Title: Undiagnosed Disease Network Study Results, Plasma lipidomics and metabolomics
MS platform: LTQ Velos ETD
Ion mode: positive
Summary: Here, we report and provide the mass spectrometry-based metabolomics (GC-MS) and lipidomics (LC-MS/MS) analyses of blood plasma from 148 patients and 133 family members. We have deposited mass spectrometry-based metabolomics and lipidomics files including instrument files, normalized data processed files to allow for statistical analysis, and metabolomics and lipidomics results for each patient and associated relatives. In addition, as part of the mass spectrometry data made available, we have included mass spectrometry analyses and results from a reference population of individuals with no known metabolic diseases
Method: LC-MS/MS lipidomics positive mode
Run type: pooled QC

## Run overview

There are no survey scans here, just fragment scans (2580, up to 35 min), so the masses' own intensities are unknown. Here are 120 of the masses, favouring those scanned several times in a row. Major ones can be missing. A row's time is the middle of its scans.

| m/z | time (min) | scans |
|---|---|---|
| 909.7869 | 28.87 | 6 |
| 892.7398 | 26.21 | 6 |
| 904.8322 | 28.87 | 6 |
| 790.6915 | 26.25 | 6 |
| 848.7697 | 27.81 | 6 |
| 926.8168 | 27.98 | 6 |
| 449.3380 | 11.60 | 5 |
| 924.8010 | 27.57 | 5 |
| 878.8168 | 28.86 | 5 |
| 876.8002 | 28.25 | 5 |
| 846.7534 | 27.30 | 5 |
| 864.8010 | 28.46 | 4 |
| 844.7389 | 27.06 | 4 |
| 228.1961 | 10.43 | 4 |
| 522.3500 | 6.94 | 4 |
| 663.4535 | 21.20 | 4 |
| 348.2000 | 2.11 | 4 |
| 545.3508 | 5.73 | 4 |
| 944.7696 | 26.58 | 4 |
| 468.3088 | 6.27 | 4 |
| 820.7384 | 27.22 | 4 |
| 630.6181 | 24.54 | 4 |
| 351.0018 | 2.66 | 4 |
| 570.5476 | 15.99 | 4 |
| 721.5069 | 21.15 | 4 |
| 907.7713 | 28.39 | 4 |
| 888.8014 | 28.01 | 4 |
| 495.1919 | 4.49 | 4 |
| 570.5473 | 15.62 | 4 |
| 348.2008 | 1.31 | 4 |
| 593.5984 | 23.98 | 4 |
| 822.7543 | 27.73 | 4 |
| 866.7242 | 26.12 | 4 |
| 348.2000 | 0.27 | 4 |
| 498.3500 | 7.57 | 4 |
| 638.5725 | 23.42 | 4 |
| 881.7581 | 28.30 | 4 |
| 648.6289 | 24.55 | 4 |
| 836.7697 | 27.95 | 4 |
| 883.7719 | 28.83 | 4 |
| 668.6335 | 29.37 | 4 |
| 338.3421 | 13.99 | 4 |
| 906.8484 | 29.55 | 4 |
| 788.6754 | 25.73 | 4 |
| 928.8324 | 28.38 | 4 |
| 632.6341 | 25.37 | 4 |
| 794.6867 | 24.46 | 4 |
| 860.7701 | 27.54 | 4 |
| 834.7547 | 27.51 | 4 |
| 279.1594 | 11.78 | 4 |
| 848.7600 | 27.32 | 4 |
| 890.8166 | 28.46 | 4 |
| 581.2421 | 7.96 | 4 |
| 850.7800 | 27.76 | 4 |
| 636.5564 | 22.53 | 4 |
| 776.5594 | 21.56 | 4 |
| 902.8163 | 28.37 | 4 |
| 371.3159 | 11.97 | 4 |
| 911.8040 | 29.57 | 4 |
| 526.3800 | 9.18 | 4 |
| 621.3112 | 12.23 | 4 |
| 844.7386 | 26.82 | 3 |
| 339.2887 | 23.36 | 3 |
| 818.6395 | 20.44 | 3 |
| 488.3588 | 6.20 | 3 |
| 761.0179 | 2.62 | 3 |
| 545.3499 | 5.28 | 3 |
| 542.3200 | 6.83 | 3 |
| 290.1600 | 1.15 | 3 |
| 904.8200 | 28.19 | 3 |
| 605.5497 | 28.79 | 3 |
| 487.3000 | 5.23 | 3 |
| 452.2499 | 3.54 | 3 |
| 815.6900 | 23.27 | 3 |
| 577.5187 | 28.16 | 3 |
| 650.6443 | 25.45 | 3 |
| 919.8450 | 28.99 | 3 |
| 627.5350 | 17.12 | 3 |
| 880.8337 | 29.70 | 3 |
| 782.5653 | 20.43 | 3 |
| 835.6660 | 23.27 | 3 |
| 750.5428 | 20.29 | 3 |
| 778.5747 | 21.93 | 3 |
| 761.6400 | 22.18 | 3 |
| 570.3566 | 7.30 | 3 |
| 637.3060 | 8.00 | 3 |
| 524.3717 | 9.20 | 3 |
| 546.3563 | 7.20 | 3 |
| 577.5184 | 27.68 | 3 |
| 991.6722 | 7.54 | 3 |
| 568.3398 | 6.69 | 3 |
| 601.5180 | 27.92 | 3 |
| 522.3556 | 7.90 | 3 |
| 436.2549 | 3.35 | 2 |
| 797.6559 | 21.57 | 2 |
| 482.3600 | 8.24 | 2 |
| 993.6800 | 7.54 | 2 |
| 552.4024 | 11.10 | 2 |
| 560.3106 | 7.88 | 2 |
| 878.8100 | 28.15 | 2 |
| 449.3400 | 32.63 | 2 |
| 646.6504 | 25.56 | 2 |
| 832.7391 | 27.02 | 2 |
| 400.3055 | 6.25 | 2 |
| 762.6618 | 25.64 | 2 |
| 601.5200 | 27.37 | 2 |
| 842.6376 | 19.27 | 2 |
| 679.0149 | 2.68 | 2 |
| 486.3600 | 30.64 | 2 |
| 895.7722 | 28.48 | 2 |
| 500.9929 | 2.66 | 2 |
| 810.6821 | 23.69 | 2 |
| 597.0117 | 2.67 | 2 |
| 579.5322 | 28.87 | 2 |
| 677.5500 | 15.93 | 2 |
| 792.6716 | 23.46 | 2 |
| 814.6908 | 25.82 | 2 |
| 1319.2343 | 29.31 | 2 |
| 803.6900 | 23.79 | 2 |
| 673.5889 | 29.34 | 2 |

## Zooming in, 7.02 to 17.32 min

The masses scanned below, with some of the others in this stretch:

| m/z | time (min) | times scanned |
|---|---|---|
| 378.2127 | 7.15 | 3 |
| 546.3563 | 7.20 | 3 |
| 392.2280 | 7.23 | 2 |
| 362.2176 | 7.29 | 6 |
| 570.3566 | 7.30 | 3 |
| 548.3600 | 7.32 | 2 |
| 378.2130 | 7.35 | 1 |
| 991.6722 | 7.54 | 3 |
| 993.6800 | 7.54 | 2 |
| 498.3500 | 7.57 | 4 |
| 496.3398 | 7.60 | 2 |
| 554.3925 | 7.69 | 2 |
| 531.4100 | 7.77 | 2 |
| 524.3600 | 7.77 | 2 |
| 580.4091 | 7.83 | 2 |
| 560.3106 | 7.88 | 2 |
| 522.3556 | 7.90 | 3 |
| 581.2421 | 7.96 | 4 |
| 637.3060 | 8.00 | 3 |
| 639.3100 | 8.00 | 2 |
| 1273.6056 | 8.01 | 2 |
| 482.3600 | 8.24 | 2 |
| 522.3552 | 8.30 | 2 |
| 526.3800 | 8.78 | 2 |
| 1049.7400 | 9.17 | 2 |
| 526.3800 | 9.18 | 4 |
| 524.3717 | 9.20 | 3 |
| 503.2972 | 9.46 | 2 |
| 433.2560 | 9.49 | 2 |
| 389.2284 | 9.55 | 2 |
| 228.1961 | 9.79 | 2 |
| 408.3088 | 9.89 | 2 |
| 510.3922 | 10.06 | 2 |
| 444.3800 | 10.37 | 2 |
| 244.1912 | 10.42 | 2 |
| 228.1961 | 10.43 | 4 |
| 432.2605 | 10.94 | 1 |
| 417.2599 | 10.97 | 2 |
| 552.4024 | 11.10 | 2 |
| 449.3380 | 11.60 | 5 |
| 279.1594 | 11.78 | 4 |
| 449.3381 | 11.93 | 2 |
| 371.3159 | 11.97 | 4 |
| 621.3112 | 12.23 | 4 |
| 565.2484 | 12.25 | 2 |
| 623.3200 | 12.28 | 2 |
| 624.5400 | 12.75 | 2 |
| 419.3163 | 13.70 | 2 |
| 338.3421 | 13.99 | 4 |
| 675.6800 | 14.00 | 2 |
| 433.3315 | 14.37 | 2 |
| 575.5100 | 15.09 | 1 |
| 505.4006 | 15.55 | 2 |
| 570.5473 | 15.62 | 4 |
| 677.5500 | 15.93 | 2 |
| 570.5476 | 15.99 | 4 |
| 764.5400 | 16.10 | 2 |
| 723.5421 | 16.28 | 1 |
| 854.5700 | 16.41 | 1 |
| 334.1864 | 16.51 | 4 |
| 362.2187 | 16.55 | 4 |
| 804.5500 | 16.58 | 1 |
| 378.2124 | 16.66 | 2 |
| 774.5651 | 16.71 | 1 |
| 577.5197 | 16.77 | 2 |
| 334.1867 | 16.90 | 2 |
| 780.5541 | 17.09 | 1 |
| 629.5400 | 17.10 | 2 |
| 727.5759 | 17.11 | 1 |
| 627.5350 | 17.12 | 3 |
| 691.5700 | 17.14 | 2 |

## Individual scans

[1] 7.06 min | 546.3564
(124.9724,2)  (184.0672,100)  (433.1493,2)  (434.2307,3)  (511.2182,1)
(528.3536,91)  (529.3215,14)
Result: Tentative composition C28H53NO7P+. A better scan would help confirm this.

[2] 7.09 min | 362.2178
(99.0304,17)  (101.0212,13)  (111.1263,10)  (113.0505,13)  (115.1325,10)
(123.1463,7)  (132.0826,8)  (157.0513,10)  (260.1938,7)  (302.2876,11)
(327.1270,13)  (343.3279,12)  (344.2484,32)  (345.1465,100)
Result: The ion is C17H32NO7+. A better scan would help confirm this.

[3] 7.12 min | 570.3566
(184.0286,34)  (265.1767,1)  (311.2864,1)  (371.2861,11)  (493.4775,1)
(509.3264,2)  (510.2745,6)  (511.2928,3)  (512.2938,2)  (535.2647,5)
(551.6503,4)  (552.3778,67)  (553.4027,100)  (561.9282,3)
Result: Tentative composition C30H53NO7P+. A better scan would help confirm this. Much of the strong signal is not assigned to this ion.

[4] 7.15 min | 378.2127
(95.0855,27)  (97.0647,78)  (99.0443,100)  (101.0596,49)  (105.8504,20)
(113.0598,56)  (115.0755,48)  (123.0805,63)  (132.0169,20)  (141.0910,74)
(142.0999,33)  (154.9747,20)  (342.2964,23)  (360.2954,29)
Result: Tentative composition C17H32NO8+. A better scan would help confirm this.
Annotated peaks: 95.0855 C7H11+ | 97.0647 C6H9O+ | 99.0443 C5H7O2+ | 101.0596 C5H9O2+ | 113.0598 C6H9O2+ | 115.0755 C6H11O2+ | 123.0805 C8H11O+ | 141.0910 C8H13O2+

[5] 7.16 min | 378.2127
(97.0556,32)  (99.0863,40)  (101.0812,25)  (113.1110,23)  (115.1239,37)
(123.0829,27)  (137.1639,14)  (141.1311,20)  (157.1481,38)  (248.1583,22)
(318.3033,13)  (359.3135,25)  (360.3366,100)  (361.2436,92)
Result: Tentative composition C17H32NO8+. A better scan would help confirm this.

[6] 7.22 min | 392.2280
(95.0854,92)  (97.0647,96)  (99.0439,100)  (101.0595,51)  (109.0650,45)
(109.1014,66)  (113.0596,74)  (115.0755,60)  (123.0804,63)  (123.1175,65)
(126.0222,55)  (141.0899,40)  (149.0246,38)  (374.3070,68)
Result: Tentative composition C18H34NO8+.
Annotated peaks: 95.0854 C7H11+ | 97.0647 C6H9O+ | 99.0439 C5H7O2+ | 101.0595 C5H9O2+ | 109.0650 C7H9O+ | 109.1014 C8H13+ | 113.0596 C6H9O2+ | 115.0755 C6H11O2+ | 123.0804 C8H11O+ | 123.1175 C9H15+

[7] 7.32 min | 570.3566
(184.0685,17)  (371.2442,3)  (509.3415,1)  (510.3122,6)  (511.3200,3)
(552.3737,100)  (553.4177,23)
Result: The ion is C30H53NO7P+. A better scan would help confirm this. Much of the strong signal is not assigned to this ion.

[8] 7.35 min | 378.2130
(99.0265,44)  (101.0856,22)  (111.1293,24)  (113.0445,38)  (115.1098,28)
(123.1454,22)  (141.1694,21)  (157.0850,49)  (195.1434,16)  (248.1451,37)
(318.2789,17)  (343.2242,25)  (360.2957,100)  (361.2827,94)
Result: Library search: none. No confident formula.

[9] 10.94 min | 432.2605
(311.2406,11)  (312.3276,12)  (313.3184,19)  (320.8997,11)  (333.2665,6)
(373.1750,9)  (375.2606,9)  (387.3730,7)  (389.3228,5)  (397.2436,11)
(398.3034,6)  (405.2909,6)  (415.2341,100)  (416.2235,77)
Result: Tentative composition C22H34N5O4+.

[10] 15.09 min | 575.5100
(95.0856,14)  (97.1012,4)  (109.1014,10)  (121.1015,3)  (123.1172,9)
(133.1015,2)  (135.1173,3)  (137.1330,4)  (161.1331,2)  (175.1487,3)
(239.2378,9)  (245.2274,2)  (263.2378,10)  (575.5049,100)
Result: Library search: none. No confident formula. Small ions: 161.1331 C12H17+, 137.1330 C10H17+, 135.1173 C10H15+, 133.1015 C10H13+, 123.1172 C9H15+, 121.1015 C9H13+, 109.1014 C8H13+, 97.1012 C7H13+, 95.0856 C7H11+.

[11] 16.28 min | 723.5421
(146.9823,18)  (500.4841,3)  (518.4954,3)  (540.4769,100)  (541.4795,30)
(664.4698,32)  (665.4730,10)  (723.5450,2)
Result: A weak lead: SM 34:2;O2, C39H77N2O6P, [M+Na]+.
Annotated peaks: 146.9823 C2H5NaO4P+ | 664.4698 C36H68NNaO6P+ (C3H9N lost) | 723.5450 C39H77N2NaO6P+ (precursor)

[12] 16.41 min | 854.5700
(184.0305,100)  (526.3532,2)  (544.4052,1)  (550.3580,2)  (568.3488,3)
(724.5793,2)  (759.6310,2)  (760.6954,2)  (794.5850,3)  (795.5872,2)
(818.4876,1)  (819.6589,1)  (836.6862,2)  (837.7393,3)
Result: A weak lead: PC 42:10, C50H80NO8P, [M+H]+. A better scan would help confirm this.

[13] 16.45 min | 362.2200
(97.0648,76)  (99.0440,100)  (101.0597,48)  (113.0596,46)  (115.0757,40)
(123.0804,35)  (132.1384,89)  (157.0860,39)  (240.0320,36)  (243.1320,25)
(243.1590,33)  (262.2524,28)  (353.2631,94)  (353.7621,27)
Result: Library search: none. No confident formula. Small ions: 157.0860 C8H13O3+, 132.1384 C7H18NO+, 115.0757 C6H11O2+, 101.0597 C5H9O2+.

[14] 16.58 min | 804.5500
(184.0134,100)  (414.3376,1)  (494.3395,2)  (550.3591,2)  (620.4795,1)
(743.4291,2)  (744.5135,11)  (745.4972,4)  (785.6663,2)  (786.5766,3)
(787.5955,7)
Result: Tentative composition C46H79NO8P+. A better scan would help confirm this.

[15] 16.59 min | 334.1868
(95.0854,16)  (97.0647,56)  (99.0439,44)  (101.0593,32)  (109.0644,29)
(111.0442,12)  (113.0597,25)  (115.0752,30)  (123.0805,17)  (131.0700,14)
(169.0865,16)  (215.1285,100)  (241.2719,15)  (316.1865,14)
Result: Tentative composition C15H28NO7+. The call may need more than this one scan.
Annotated peaks: 95.0854 C7H11+ | 97.0647 C6H9O+ | 99.0439 C5H7O2+ | 101.0593 C5H9O2+ | 109.0644 C7H9O+ | 111.0442 C6H7O2+ | 113.0597 C6H9O2+ | 115.0752 C6H11O2+ | 123.0805 C8H11O+ | 131.0700 C6H11O3+ | 169.0865 C9H13O3+ (C6H15NO4 lost) | 215.1285 C11H19O4+ (C4H9NO3 lost)

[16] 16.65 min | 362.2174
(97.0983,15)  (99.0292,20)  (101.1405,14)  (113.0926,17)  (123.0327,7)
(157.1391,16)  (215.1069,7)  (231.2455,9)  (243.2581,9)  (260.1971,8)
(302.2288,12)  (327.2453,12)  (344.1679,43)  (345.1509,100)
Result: The ion is C17H32NO7+. A better scan would help confirm this.

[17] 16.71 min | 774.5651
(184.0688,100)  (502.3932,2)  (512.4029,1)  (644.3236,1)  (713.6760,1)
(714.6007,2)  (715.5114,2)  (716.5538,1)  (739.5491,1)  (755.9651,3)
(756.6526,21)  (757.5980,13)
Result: Tentative composition C42H81NO9P+.

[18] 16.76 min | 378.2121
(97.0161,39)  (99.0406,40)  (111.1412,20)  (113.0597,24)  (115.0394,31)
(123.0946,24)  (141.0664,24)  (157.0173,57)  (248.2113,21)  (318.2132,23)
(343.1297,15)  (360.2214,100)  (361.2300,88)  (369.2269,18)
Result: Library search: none. No confident formula. Small ions: 115.0394 C5H7O3+, 113.0597 C6H9O2+.

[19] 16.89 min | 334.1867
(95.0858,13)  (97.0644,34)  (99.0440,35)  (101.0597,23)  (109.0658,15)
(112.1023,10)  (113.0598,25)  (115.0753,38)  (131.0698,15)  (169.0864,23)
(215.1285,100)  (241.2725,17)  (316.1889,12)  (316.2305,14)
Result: Tentative composition C15H28NO7+. The call may need more than this one scan.
Annotated peaks: 95.0858 C7H11+ | 97.0644 C6H9O+ | 99.0440 C5H7O2+ | 101.0597 C5H9O2+ | 109.0658 C7H9O+ | 113.0598 C6H9O2+ | 115.0753 C6H11O2+ | 131.0698 C6H11O3+ | 169.0864 C9H13O3+ (C6H15NO4 lost) | 215.1285 C11H19O4+ (C4H9NO3 lost)

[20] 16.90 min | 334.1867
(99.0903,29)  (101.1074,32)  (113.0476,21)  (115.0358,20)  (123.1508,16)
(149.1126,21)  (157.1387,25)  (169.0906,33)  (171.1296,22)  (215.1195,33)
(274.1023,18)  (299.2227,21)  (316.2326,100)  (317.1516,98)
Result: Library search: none. No confident formula. Small ions: 101.1074 C5H13N2+.

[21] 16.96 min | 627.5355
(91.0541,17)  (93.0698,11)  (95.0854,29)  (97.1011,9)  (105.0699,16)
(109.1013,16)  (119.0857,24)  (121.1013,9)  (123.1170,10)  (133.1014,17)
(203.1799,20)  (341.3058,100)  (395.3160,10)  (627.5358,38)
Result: Tentative composition C41H71O4+.
Annotated peaks: 91.0541 C7H7+ | 93.0698 C7H9+ | 95.0854 C7H11+ | 97.1011 C7H13+ | 105.0699 C8H9+ | 109.1013 C8H13+ | 119.0857 C9H11+ | 121.1013 C9H13+ | 123.1170 C9H15+ | 133.1014 C10H13+ | 203.1799 C15H23+ | 341.3058 C21H41O3+ | 395.3160 C24H43O4+ | 627.5358 C41H71O4+ (precursor)

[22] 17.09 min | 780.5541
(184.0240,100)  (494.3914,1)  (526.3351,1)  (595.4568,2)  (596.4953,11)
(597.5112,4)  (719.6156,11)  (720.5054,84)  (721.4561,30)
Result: Tentative composition C44H79NO8P+. A better scan would help confirm this.

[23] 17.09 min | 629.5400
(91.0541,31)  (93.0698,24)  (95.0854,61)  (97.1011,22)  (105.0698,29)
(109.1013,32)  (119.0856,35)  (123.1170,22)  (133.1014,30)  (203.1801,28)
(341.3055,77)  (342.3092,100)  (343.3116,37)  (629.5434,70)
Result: Tentative composition C41H71O4+. What was isolated is the M+2 isotope of that ion.

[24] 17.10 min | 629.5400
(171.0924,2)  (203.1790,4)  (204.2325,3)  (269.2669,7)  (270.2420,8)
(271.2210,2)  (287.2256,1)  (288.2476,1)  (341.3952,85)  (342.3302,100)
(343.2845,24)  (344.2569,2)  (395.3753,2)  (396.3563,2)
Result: Tentative composition C41H71O4+. What was isolated is the M+2 isotope of that ion.

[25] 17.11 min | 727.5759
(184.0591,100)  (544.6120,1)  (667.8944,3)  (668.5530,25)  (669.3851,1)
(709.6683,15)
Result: Tentative composition C41H80N2O6P+. A better scan would help confirm this.

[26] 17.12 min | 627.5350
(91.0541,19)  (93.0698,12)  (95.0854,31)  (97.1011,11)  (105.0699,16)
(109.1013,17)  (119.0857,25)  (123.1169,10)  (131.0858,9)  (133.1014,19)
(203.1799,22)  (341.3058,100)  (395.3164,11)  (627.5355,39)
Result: Tentative composition C41H71O4+.
Annotated peaks: 91.0541 C7H7+ | 93.0698 C7H9+ | 95.0854 C7H11+ | 97.1011 C7H13+ | 105.0699 C8H9+ | 109.1013 C8H13+ | 119.0857 C9H11+ | 123.1169 C9H15+ | 131.0858 C10H11+ | 133.1014 C10H13+ | 203.1799 C15H23+ | 341.3058 C21H41O3+ | 395.3164 C24H43O4+ | 627.5355 C41H71O4+ (precursor)

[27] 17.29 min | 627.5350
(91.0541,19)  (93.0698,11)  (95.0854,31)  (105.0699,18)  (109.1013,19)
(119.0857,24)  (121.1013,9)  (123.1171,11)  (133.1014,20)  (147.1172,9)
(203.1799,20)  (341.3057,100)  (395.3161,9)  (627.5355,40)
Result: Tentative composition C41H71O4+.
Annotated peaks: 91.0541 C7H7+ | 93.0698 C7H9+ | 95.0854 C7H11+ | 105.0699 C8H9+ | 109.1013 C8H13+ | 119.0857 C9H11+ | 121.1013 C9H13+ | 123.1171 C9H15+ | 133.1014 C10H13+ | 147.1172 C11H15+ | 203.1799 C15H23+ | 341.3057 C21H41O3+ | 395.3161 C24H43O4+ | 627.5355 C41H71O4+ (precursor)

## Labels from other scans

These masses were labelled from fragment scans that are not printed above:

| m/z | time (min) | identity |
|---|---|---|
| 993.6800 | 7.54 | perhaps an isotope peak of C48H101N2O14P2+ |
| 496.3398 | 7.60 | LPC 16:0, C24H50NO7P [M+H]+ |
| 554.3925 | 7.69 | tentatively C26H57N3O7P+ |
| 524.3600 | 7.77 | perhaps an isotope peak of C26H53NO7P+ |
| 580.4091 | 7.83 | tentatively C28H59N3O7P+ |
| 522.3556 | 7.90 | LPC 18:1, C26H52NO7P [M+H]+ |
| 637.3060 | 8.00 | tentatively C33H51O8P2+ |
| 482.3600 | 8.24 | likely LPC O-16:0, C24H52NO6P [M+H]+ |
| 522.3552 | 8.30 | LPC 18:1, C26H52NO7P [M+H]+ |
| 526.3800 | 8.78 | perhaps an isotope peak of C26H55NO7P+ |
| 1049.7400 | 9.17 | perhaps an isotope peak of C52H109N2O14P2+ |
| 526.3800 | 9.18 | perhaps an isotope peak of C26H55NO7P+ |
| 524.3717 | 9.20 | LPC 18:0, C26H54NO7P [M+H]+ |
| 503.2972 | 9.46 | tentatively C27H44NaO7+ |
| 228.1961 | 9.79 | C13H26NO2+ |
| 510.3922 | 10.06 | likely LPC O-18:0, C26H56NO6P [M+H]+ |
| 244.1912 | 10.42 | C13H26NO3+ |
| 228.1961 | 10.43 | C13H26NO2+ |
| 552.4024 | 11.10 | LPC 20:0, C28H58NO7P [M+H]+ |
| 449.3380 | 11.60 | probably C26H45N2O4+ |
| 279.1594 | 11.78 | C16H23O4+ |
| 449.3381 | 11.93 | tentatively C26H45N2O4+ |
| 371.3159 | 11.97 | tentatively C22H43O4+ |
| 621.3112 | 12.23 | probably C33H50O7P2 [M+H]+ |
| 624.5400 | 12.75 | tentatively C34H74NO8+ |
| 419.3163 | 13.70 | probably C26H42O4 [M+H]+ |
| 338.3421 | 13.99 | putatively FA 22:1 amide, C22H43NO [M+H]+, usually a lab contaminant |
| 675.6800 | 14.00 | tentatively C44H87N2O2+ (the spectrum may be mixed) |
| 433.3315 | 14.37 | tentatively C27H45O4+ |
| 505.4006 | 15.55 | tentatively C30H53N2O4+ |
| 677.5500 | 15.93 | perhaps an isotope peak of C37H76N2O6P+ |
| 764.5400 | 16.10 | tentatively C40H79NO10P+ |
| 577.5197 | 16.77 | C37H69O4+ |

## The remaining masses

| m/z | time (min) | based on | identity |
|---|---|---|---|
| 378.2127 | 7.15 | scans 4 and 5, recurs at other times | tentatively C17H32NO8+ (perhaps background, or a peak's tail) |
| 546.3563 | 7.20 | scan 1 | tentatively C28H53NO7P+ |
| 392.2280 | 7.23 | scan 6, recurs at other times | tentatively C18H34NO8+ (perhaps background, or a peak's tail) |
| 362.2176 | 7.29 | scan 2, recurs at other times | probably C17H32NO7+ (perhaps background, or a peak's tail) |
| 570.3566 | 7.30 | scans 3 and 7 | tentatively C30H53NO7P+ (the spectrum may be mixed) |
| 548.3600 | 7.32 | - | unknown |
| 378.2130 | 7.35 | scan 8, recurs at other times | unknown (perhaps background, or a peak's tail) |
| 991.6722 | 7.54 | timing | probably [2M+H]+ of the molecule that gives 496.3398 (LPC 16:0) |
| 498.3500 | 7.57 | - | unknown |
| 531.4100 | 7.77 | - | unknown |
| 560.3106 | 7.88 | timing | probably [M+K]+ of the molecule that gives 522.3556 (LPC 18:1) |
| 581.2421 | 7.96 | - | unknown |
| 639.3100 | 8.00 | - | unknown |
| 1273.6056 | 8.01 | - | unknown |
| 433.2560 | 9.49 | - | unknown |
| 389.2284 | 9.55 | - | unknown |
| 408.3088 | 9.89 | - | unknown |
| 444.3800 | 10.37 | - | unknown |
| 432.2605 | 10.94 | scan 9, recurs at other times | tentatively C22H34N5O4+ (perhaps background, or a peak's tail) |
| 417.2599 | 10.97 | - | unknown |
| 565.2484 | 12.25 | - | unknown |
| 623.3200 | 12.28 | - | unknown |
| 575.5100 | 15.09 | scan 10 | unknown |
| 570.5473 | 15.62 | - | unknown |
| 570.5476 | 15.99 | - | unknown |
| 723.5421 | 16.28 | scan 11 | tentatively SM 34:2;O2, C39H77N2O6P [M+Na]+ |
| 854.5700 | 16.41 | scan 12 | tentatively PC 42:10, C50H80NO8P [M+H]+ |
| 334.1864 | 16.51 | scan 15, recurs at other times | tentatively C15H28NO7+ (perhaps background, or a peak's tail) |
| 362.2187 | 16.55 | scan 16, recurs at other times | probably C17H32NO7+ (perhaps background, or a peak's tail) |
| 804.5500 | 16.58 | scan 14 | tentatively C46H79NO8P+ |
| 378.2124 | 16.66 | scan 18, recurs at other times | unknown (perhaps background, or a peak's tail) |
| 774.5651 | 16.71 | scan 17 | tentatively C42H81NO9P+ |
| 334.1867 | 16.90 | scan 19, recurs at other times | tentatively C15H28NO7+ (perhaps background, or a peak's tail) |
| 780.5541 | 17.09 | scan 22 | tentatively C44H79NO8P+ |
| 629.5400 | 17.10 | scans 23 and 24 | perhaps an isotope peak of C41H71O4+ |
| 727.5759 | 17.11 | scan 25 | tentatively C41H80N2O6P+ |
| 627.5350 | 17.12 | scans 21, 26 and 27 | tentatively C41H71O4+ |
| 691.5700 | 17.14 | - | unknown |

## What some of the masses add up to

- At 7.60 min, 2 masses probably come from one molecule, LPC 16:0 (C24H50NO7P): 496.3398 [M+H]+ and 991.6722 [2M+H]+.
- At 7.90 min, 2 masses probably come from one molecule, LPC 18:1 (C26H52NO7P): 522.3556 [M+H]+ and 560.3106 [M+K]+.